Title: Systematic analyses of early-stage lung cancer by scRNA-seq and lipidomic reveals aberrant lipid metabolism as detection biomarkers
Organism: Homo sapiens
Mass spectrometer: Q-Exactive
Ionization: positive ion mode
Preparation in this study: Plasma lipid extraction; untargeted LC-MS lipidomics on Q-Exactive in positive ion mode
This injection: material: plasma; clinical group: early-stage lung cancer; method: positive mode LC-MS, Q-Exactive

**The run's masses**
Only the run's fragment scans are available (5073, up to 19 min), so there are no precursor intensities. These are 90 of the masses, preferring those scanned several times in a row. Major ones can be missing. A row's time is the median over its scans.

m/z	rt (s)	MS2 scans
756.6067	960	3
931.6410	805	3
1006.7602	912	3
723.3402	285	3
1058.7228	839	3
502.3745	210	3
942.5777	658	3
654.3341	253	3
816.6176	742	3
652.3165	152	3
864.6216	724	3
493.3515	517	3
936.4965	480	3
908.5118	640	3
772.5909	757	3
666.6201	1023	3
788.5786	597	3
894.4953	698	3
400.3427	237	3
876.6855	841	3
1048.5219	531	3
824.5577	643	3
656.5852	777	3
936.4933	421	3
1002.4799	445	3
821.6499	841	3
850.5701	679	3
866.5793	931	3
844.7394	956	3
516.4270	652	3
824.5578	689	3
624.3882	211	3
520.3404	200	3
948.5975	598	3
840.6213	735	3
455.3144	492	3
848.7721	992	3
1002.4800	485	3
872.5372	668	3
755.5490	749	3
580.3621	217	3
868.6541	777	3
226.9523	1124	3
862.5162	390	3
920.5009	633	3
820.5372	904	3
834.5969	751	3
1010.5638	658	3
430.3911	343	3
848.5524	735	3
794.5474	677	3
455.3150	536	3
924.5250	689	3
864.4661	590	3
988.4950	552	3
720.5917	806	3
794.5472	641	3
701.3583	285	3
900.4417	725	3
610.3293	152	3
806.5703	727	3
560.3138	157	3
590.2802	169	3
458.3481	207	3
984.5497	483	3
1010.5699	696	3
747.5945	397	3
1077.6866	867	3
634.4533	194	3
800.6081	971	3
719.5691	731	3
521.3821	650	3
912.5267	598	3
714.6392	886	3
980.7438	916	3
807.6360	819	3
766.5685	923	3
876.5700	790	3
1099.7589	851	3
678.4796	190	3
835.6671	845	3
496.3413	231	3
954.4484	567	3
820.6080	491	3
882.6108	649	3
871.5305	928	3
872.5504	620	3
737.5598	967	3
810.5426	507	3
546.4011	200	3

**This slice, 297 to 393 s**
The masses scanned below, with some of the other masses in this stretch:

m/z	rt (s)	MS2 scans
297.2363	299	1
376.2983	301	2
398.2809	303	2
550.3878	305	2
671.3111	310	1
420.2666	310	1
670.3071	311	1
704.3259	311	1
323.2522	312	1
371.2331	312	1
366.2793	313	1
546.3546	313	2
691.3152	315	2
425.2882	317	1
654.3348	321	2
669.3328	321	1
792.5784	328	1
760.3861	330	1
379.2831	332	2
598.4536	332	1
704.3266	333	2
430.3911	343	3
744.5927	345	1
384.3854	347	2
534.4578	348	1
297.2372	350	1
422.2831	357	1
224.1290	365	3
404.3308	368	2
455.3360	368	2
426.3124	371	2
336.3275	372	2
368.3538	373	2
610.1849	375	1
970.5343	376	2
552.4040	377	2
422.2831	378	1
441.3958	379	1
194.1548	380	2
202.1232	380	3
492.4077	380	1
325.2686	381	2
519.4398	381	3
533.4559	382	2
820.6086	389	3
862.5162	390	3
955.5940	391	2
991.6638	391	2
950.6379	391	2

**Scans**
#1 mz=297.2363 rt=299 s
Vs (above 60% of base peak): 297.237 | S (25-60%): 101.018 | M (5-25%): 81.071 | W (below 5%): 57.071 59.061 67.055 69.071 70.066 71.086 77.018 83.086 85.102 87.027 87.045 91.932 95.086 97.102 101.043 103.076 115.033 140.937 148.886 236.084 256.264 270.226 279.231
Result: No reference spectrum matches. Formula candidates: C17H33N2S+, score 0.39. By mass alone: 95.086 C7H11+, 81.071 C6H9+, 69.071 C5H9+, 67.055 C5H7+, 57.071 C4H9+.

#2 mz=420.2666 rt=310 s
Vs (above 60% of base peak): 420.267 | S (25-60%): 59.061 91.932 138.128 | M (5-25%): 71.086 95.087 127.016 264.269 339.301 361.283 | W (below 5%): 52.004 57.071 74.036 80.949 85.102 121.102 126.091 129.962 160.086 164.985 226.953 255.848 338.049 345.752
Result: Ion formula C26H34N3O2+; adduct and structure open. This ion alone may not settle the call.

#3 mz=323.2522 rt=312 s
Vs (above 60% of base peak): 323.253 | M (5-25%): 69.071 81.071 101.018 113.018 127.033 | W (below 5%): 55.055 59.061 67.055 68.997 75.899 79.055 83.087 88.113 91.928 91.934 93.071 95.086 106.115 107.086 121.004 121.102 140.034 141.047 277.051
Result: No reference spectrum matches. Formula candidates: C19H35N2S+, score 0.35. By mass alone: 121.102 C9H13+, 95.086 C7H11+, 93.071 C7H9+, 81.071 C6H9+, 69.071 C5H9+.

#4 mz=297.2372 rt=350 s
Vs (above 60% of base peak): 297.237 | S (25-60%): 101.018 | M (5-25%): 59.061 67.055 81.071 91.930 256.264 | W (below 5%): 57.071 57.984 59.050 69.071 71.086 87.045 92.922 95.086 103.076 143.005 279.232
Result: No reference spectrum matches. Formula: undetermined. By mass alone: 95.086 C7H11+, 81.071 C6H9+, 67.055 C5H7+, 59.061 C2H7N2+, 57.071 C4H9+.

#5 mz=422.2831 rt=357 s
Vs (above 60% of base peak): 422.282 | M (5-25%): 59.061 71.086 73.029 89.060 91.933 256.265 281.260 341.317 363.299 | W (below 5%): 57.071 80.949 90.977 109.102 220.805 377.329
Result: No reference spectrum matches. Formula: undetermined. By mass alone: 109.102 C8H13+, 89.060 C4H9O2+, 73.029 C3H5O2+, 71.086 C5H11+, 59.061 C2H7N2+.

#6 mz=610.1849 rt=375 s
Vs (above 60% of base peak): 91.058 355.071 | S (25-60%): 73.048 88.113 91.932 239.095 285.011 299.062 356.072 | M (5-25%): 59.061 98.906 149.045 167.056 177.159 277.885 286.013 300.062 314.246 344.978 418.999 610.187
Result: Reads as siloxane background ion. Estimated probability 0.95.

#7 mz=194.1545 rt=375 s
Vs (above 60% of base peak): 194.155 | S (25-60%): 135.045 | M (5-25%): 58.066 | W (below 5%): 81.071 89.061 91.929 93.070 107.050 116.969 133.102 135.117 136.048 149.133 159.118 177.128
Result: Ion C12H20NO+, likely [M+H]+ of C12H19NO; structure open.

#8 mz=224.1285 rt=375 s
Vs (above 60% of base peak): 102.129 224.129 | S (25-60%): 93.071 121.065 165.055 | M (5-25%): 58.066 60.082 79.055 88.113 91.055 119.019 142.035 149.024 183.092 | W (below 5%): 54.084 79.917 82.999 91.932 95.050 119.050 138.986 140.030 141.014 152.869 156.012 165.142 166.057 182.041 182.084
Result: Ion formula C12H18NO3+; adduct and structure open. Estimated probability 1.00.

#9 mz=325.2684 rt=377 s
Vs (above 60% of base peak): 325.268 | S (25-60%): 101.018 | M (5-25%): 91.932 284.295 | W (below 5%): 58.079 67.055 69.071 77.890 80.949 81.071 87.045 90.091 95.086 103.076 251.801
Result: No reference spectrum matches. Formula: undetermined. By mass alone: 95.086 C7H11+, 87.045 C4H7O2+, 81.071 C6H9+, 69.071 C5H9+, 67.055 C5H7+.

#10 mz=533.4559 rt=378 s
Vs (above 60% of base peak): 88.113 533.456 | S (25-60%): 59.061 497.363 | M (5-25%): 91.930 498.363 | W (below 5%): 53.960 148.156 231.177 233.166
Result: Ion formula C32H62NaO4+; adduct and structure open. This ion alone may not settle the call. Much of the strong signal is not assigned to this ion.

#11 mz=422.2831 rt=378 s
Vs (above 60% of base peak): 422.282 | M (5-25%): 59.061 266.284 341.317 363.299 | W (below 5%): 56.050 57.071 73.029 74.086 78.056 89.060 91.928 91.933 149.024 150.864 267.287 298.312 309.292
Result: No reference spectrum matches. Formula: undetermined. By mass alone: 89.060 C4H9O2+, 73.029 C3H5O2+, 59.061 C2H7N2+, 57.071 C4H9+, 56.050 C3H6N+.

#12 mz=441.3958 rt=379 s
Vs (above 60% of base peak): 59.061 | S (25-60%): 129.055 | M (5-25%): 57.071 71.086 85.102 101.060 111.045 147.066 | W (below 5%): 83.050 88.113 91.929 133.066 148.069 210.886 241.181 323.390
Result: Ion C27H53O4+, likely [M+H]+ of C27H52O4; structure open. Estimated probability 0.90. Class: Fatty Acyls.
Chance of each structure for C27H52O4 [M+H]+:
- CCCCCCCCCCCCCOC(=O)CCCCC(=O)OCCCCCCCC (in silico): 0.14
- not listed: 0.86

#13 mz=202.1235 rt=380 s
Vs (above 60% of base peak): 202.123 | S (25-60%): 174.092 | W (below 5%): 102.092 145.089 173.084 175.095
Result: Tentatively 6-ethoxy-2,4-dimethylquinoline, CCOc1ccc2nc(C)cc(C)c2c1 (C13H15NO, [M+H]+). Estimated probability 0.67.
Chance of each structure for C13H15NO [M+H]+:
- 6-ethoxy-2,4-dimethylquinoline, CCOc1ccc2nc(C)cc(C)c2c1: 0.67
- not listed: 0.33

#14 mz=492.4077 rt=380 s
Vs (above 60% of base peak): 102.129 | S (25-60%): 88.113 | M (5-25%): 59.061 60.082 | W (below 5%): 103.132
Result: Ion formula probably C30H54NO4+. Estimated probability 0.65.

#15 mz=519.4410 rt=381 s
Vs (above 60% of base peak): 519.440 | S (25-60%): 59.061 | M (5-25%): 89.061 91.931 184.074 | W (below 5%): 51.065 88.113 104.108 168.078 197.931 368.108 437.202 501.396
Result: Ion formula C31H60NaO4+; adduct and structure open. This ion alone may not settle the call.

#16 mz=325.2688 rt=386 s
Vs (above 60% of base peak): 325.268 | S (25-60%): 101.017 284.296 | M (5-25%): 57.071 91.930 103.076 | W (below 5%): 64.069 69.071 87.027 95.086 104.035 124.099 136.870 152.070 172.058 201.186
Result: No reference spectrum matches. Formula: undetermined. By mass alone: 104.035 C3H6NO3+, 95.086 C7H11+, 69.071 C5H9+, 57.071 C4H9+.

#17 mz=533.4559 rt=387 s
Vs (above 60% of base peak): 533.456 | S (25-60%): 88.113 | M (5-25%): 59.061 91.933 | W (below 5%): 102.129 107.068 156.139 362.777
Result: Ion formula C32H62NaO4+; adduct and structure open. This ion alone may not settle the call.

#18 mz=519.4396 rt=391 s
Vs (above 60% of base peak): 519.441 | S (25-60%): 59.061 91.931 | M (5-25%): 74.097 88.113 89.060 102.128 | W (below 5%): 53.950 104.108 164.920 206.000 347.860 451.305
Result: Ion formula C31H60NaO4+; adduct and structure open. This ion alone may not settle the call.

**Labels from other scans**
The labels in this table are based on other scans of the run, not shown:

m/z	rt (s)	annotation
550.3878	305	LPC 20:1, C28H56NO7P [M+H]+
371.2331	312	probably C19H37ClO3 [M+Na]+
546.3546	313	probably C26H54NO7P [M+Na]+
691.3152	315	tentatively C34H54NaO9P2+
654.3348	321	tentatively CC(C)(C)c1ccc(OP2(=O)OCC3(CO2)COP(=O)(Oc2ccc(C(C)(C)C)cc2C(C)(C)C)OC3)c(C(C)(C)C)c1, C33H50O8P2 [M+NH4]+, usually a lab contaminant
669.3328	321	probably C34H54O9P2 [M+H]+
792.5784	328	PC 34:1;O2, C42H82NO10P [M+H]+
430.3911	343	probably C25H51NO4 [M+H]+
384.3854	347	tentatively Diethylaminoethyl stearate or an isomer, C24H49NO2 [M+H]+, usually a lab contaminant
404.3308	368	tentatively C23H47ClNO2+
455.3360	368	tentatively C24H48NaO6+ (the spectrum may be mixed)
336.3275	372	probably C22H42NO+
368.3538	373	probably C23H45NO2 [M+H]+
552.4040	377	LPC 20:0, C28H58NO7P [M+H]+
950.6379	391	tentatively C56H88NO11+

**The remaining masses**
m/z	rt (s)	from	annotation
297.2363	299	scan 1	unlabelled
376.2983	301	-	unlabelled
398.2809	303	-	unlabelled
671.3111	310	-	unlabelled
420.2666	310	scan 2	probably C26H34N3O2+
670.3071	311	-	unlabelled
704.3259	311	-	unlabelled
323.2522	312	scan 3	unlabelled
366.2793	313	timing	probably [M+NH4]+ of the molecule that gives 371.2331 (C19H37ClO3)
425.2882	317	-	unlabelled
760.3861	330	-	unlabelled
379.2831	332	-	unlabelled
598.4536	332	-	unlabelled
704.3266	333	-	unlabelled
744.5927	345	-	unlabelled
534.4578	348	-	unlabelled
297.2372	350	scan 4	unlabelled
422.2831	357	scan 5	unlabelled
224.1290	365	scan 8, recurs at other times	C12H18NO3+ (perhaps background, or a peak's tail)
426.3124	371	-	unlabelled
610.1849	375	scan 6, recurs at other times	probably a siloxane background ion (perhaps background, or a peak's tail)
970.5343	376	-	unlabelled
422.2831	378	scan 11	unlabelled
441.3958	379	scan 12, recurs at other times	probably C27H52O4 [M+H]+ (perhaps background, or a peak's tail)
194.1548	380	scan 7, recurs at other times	probably C12H19NO [M+H]+ (perhaps background, or a peak's tail)
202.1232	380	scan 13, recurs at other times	tentatively 6-ethoxy-2,4-dimethylquinoline, C13H15NO [M+H]+ (perhaps background, or a peak's tail)
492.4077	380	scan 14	tentatively C30H54NO4+
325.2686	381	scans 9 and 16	unlabelled
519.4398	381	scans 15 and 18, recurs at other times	probably C31H60NaO4+ (perhaps background, or a peak's tail)
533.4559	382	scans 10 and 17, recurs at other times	probably C32H62NaO4+ (the spectrum may be mixed) (perhaps background, or a peak's tail)
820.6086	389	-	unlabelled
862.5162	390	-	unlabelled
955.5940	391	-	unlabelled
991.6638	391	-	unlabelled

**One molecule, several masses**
- At 312 s, 2 masses probably come from one molecule, C19H37ClO3: 371.2331 [M+Na]+ and 366.2793 [M+NH4]+.